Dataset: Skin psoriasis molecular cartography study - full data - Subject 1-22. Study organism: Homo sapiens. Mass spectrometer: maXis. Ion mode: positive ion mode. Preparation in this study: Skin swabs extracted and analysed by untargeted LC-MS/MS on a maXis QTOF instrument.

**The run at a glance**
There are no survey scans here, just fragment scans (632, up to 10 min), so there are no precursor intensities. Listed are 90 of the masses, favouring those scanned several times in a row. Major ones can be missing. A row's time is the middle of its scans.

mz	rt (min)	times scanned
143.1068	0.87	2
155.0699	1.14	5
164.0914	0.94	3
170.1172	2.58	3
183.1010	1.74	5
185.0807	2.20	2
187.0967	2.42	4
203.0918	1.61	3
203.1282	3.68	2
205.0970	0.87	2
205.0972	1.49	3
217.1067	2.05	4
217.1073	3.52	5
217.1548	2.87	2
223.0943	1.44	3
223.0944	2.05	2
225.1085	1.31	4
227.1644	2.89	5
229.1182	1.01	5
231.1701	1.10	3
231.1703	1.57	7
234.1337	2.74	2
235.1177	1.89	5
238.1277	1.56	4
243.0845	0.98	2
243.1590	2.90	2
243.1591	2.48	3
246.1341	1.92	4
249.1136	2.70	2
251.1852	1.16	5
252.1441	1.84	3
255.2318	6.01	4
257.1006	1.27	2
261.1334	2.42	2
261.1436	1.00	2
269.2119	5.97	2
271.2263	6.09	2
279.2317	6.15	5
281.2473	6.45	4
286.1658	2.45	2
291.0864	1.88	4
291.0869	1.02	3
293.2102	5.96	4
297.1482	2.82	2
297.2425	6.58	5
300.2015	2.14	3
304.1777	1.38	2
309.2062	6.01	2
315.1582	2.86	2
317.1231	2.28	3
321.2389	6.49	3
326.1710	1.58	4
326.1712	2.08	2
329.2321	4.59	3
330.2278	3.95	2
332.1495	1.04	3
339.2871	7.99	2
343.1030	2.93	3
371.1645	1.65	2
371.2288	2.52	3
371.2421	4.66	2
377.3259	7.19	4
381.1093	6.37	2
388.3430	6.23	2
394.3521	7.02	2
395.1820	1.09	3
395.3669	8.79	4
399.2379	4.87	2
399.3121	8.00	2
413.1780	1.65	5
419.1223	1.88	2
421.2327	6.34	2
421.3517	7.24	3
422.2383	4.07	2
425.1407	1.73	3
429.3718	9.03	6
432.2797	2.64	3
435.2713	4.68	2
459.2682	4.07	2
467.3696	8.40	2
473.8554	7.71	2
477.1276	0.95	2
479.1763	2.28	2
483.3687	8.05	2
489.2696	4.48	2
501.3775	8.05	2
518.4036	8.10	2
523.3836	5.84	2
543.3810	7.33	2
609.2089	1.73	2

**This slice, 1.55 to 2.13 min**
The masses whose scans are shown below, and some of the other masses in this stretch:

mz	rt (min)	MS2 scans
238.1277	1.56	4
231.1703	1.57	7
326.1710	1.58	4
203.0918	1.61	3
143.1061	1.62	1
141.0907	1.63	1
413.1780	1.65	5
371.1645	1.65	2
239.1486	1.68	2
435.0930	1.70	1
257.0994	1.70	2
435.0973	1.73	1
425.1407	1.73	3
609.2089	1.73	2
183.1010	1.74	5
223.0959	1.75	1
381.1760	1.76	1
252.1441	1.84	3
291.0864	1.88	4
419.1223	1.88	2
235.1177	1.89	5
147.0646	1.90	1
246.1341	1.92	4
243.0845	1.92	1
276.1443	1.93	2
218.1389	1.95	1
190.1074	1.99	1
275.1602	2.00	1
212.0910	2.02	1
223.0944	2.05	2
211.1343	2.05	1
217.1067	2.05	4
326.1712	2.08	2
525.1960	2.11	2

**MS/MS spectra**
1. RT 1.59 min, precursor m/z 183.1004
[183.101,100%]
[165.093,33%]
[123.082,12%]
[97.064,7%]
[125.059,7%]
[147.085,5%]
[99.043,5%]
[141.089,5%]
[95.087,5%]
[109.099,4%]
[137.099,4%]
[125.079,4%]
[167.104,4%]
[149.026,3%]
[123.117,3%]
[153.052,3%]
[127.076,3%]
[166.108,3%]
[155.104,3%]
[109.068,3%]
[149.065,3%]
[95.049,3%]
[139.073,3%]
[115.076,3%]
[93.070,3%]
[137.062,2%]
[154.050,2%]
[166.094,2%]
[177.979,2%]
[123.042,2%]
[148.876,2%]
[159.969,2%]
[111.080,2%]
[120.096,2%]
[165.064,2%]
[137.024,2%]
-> Ion formula probably C10H15O3+. A better scan would help confirm this.

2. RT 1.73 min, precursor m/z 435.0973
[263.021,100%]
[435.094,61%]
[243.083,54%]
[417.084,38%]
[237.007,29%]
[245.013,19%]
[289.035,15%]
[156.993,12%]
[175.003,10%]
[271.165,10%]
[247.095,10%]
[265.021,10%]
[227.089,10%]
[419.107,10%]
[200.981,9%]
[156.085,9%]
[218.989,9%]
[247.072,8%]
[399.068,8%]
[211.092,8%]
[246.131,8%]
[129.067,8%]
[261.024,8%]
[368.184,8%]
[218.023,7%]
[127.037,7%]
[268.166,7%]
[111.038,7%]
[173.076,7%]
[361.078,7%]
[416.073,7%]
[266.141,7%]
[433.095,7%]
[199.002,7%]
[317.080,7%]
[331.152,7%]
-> Ion formula probably C16H21F2N4O4S2+.
Structure candidates for C16H20F2N4O4S2 [M+H]+, most likely first:
CC(O)C(CO)Nc1cc(NS(C)(=O)=O)nc(SCc2cccc(F)c2F)n1 0.38
something else 0.62
Peak formulas, by exact mass:
111.038: C2H8FN2S+
129.067: C5H9N2O2+
156.085: C8H14NS+
417.084: C16H19F2N4O3S2+
435.094: precursor

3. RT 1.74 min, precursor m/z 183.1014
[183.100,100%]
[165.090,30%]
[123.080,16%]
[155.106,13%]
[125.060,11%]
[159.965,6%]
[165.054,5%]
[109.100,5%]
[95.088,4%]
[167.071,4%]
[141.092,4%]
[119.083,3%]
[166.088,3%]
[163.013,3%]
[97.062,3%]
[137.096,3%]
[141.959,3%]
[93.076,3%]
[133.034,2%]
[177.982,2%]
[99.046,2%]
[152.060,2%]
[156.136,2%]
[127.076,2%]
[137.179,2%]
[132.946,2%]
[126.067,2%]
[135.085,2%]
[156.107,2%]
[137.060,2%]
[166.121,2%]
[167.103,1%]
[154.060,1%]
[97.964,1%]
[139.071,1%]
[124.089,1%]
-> C10H15O3+; most likely C10H14O3 as [M+H]+. No structure assigned. A better scan would help confirm this.
Peak formulas, by exact mass:
123.080: C8H11O+
125.060: C7H9O2+
127.076: C7H11O2+
137.060: C8H9O2+
137.096: C9H13O+
141.092: C8H13O2+
155.106: C9H15O2+
165.090: C10H13O2+
167.071: C9H11O3+
183.100: precursor

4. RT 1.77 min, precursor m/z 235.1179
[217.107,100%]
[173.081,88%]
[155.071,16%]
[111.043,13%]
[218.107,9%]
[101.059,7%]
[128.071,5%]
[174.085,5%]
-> Ion formula probably C10H19O6+. Another ion of the same compound would help confirm this.
Peak formulas, by exact mass:
101.059: C5H9O2+
111.043: C6H7O2+
173.081: C8H13O4+
217.107: C10H17O5+

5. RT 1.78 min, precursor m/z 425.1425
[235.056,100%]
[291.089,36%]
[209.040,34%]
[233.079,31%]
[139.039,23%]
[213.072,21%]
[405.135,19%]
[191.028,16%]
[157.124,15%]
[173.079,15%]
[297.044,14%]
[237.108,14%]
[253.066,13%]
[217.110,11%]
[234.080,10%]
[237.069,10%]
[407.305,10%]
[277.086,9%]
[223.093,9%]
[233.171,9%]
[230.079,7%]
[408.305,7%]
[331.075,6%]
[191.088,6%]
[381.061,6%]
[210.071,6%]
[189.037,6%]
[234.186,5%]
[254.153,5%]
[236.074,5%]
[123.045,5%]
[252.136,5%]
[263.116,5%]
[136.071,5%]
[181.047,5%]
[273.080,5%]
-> Precursor loses HF to 405.135. Low-mass fragments fit 139.039 C7H7O3+, 123.045 C7H7O2+.

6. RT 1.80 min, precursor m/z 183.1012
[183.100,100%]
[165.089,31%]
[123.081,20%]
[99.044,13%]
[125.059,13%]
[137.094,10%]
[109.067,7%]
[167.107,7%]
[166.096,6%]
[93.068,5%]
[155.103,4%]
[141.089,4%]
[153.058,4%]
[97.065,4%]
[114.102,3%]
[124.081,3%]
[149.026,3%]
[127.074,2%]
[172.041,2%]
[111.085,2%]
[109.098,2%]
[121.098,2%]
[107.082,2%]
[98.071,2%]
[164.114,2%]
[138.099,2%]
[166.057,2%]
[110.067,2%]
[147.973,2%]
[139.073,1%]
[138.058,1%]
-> Ion formula C10H15O3+; adduct and structure open. A better scan would help confirm this.

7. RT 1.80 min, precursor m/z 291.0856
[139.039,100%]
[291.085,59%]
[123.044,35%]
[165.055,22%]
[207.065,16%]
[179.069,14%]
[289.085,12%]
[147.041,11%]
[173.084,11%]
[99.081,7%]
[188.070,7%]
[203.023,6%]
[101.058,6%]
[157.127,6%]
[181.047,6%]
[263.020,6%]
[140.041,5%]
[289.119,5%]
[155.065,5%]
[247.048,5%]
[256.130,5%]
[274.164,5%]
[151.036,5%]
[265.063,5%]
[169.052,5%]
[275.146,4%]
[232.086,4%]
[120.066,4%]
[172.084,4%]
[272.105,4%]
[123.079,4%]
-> Ion formula C15H15O6+; adduct and structure open.
Structure candidates for C15H14O6 [M+H]+, most likely first:
epicatechin, Oc1cc(O)c2c(c1)OC(c1ccc(O)c(O)c1)C(O)C2 0.26
3`,4,4`,5,7-Pentahydroxyflavan, Oc1cc(O)c2c(c1)OC(c1ccc(O)c(O)c1)CC2O 0.04
something else 0.70
Peak formulas, by exact mass:
123.044: C7H7O2+
139.039: C7H7O3+
165.055: C9H9O3+
207.065: C11H11O4+
291.085: precursor

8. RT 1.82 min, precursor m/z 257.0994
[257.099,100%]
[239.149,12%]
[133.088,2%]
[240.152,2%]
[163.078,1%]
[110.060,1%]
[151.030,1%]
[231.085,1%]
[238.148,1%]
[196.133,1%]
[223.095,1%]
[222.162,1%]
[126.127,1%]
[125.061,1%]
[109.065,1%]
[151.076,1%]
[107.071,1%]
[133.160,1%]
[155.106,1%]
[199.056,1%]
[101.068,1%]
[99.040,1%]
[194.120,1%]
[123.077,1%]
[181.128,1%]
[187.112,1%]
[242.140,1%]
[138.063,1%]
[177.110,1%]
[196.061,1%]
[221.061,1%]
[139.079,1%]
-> Ion formula C10H18NaO6+; adduct and structure open. Another ion of the same compound would help confirm this.

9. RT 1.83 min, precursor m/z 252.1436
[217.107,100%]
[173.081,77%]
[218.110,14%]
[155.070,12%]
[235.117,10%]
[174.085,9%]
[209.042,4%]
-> Tentatively 6-[2-(2-hydroxyethoxy)ethoxy]-6-oxohexanoic acid, O=C(O)CCCCC(=O)OCCOCCO or a related isomer (C10H18O6, [M+NH4]+).
Structure candidates for C10H18O6 [M+NH4]+, most likely first:
6-[2-(2-hydroxyethoxy)ethoxy]-6-oxohexanoic acid, O=C(O)CCCCC(=O)OCCOCCO 0.43
bis(2-hydroxyethyl) hexanedioate, O=C(CCCCC(=O)OCCO)OCCO 0.16
bis(2-hydroxyethyl) 2,3-dimethylbutanedioate, CC(C(=O)OCCO)C(C)C(=O)OCCO 0.04
CC(=COCCOCCO)C(=O)OCCO 0.03
something else 0.34
Peak formulas, by exact mass:
155.070: C8H11O3+
173.081: C8H13O4+
217.107: C10H17O5+
235.117: C10H19O6+

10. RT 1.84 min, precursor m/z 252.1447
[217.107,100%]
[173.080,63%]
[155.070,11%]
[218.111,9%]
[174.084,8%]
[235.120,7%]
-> C10H22NO6+; most likely C10H18O6 as [M+NH4]+. No structure assigned.
Structure candidates for C10H18O6 [M+NH4]+, most likely first:
6-[2-(2-hydroxyethoxy)ethoxy]-6-oxohexanoic acid, O=C(O)CCCCC(=O)OCCOCCO 0.43
bis(2-hydroxyethyl) hexanedioate, O=C(CCCCC(=O)OCCO)OCCO 0.16
bis(2-hydroxyethyl) 2,3-dimethylbutanedioate, CC(C(=O)OCCO)C(C)C(=O)OCCO 0.04
CC(=COCCOCCO)C(=O)OCCO 0.03
something else 0.34
Peak formulas, by exact mass:
155.070: C8H11O3+
173.080: C8H13O4+
217.107: C10H17O5+

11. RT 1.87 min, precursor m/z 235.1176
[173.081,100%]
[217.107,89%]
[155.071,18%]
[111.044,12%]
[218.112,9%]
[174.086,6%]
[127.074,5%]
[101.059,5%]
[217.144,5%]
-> Appears at about the same time as scan 9, and together they fit one molecule, C10H18O6, as [M+NH4]+ there and [M+H]+ here. So this ion is probably C10H19O6+.
Peak formulas, by exact mass:
101.059: C5H9O2+
111.044: C6H7O2+
173.081: C8H13O4+
217.107: C10H17O5+

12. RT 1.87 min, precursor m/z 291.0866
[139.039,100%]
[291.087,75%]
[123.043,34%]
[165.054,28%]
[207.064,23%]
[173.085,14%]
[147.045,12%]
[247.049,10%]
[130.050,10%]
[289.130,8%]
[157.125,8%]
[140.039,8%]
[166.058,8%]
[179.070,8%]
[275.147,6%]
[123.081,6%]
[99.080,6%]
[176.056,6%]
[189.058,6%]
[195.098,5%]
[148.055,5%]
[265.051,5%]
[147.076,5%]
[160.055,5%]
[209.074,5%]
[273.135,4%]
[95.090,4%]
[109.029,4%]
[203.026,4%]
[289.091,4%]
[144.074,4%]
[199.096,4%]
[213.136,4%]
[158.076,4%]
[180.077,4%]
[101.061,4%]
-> Ion formula C15H15O6+; adduct and structure open. Class: Flavonoids.
Structure candidates for C15H14O6 [M+H]+, most likely first:
epicatechin, Oc1cc(O)c2c(c1)OC(c1ccc(O)c(O)c1)C(O)C2 0.35
3`,4,4`,5,7-Pentahydroxyflavan, Oc1cc(O)c2c(c1)OC(c1ccc(O)c(O)c1)CC2O 0.04
O=C1C=CC(C2Oc3cc(O)cc(O)c3CC2O)CC1=O 0.03
something else 0.58
Peak formulas, by exact mass:
109.029: C6H5O2+
123.081: C8H11O+
139.039: C7H7O3+
147.045: C9H7O2+
165.054: C9H9O3+
179.070: C10H11O3+
207.064: C11H11O4+
291.087: precursor

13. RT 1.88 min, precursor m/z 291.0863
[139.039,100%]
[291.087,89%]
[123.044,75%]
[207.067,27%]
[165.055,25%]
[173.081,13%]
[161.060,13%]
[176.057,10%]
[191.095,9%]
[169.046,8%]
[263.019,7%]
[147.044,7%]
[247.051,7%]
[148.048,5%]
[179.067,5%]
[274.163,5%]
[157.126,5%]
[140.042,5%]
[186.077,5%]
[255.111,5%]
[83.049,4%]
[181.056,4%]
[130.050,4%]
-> Ion formula C15H15O6+; adduct and structure open. A better scan would help confirm this.
Structure candidates for C15H14O6 [M+H]+, most likely first:
epicatechin, Oc1cc(O)c2c(c1)OC(c1ccc(O)c(O)c1)C(O)C2 0.32
3`,4,4`,5,7-Pentahydroxyflavan, Oc1cc(O)c2c(c1)OC(c1ccc(O)c(O)c1)CC2O 0.03
O=C1C=CC(C2Oc3cc(O)cc(O)c3CC2O)CC1=O 0.03
something else 0.62
Peak formulas, by exact mass:
83.049: C5H7O+
123.044: C7H7O2+
139.039: C7H7O3+
147.044: C9H7O2+
161.060: C10H9O2+
165.055: C9H9O3+
291.087: precursor

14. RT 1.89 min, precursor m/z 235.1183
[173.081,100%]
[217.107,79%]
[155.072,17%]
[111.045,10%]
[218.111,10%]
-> Elutes with scan 9, and together they fit one molecule, C10H18O6, as [M+NH4]+ there and [M+H]+ here. So this ion is probably C10H19O6+.
Structure candidates for C10H18O6 [M+H]+, most likely first:
bis(2-hydroxyethyl) hexanedioate, O=C(CCCCC(=O)OCCO)OCCO 0.26
6-[2-(2-hydroxyethoxy)ethoxy]-6-oxohexanoic acid, O=C(O)CCCCC(=O)OCCOCCO 0.13
something else 0.61
Peak formulas, by exact mass:
111.045: C6H7O2+
173.081: C8H13O4+
217.107: C10H17O5+

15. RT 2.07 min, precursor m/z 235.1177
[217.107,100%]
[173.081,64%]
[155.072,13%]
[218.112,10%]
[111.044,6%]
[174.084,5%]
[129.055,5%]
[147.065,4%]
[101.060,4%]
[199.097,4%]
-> This mass peaks at the same time as that of scan 9, and together they fit one molecule, C10H18O6, as [M+NH4]+ there and [M+H]+ here. The ion is then C10H19O6+.
Peak formulas, by exact mass:
101.060: C5H9O2+
111.044: C6H7O2+
129.055: C6H9O3+
147.065: C6H11O4+
173.081: C8H13O4+
199.097: C10H15O4+
217.107: C10H17O5+

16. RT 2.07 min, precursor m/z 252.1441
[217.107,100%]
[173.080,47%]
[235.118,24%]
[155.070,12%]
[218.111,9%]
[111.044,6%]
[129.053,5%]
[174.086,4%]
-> C10H22NO6+; most likely C10H18O6 as [M+NH4]+. No structure assigned.
Structure candidates for C10H18O6 [M+NH4]+, most likely first:
6-[2-(2-hydroxyethoxy)ethoxy]-6-oxohexanoic acid, O=C(O)CCCCC(=O)OCCOCCO 0.43
bis(2-hydroxyethyl) hexanedioate, O=C(CCCCC(=O)OCCO)OCCO 0.16
bis(2-hydroxyethyl) 2,3-dimethylbutanedioate, CC(C(=O)OCCO)C(C)C(=O)OCCO 0.04
CC(=COCCOCCO)C(=O)OCCO 0.03
something else 0.34
Peak formulas, by exact mass:
111.044: C6H7O2+
129.053: C6H9O3+
155.070: C8H11O3+
173.080: C8H13O4+
217.107: C10H17O5+
235.118: C10H19O6+

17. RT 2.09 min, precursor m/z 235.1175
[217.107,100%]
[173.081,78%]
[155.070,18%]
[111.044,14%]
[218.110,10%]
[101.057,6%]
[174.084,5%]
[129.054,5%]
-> This mass peaks at the same time as that of scan 9, and together they fit one molecule, C10H18O6, as [M+NH4]+ there and [M+H]+ here. That would make the ion C10H19O6+.
Peak formulas, by exact mass:
111.044: C6H7O2+
129.054: C6H9O3+
155.070: C8H11O3+
173.081: C8H13O4+
217.107: C10H17O5+

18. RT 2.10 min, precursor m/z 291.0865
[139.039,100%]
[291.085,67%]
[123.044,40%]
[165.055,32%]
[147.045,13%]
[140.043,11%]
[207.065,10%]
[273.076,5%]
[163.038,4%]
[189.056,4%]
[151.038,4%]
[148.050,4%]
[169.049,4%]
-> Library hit: epicatechin; C15H14O6; [M+H]+; Oc1cc(O)c2c(c1)OC(c1ccc(O)c(O)c1)C(O)C2. The spectrum does not separate it from 3`,4,4`,5,7-Pentahydroxyflavan (Oc1cc(O)c2c(c1)OC(c1ccc(O)c(O)c1)CC2O). Belongs to Flavonoids.
Peak formulas, by exact mass:
123.044: C7H7O2+
139.039: C7H7O3+
147.045: C9H7O2+
151.038: C8H7O3+
163.038: C9H7O3+
165.055: C9H9O3+
169.049: C8H9O4+
189.056: C11H9O3+
207.065: C11H11O4+
273.076: C15H13O5+
291.085: precursor

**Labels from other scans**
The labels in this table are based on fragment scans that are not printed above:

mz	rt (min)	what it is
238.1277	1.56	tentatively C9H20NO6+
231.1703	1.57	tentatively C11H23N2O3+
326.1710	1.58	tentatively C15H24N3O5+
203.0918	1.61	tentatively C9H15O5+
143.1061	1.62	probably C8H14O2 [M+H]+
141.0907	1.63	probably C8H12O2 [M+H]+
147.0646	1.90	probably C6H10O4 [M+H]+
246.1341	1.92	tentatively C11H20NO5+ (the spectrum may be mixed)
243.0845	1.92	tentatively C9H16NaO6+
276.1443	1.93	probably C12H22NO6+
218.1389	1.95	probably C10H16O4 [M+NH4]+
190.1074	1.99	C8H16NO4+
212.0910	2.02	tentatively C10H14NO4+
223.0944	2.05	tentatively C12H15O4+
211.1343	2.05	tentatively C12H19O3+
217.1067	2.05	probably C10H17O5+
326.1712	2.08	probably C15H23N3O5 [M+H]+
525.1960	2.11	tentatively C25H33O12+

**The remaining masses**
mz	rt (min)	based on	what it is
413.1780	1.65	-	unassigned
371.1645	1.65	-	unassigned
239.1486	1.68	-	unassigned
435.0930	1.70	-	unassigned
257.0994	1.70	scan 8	probably C10H18NaO6+
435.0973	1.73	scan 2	tentatively C16H21F2N4O4S2+
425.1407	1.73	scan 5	unassigned
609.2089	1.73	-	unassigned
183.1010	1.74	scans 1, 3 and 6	probably C10H14O3 [M+H]+
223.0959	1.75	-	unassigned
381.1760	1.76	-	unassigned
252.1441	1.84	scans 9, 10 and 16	tentatively 6-[2-(2-hydroxyethoxy)ethoxy]-6-oxohexanoic acid or an isomer, C10H18O6 [M+NH4]+, usually a lab contaminant
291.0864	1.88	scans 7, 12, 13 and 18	putatively epicatechin or an isomer, C15H14O6 [M+H]+
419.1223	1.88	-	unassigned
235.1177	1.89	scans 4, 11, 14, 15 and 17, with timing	probably [M+H]+ of the molecule that gives 252.1441 (C10H18O6), usually a lab contaminant
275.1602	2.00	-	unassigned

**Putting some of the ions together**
- At 1.84 min, 2 masses probably come from one molecule, tentatively 6-[2-(2-hydroxyethoxy)ethoxy]-6-oxohexanoic acid or an isomer (C10H18O6), usually a lab contaminant: 252.1441 [M+NH4]+ and 235.1177 [M+H]+.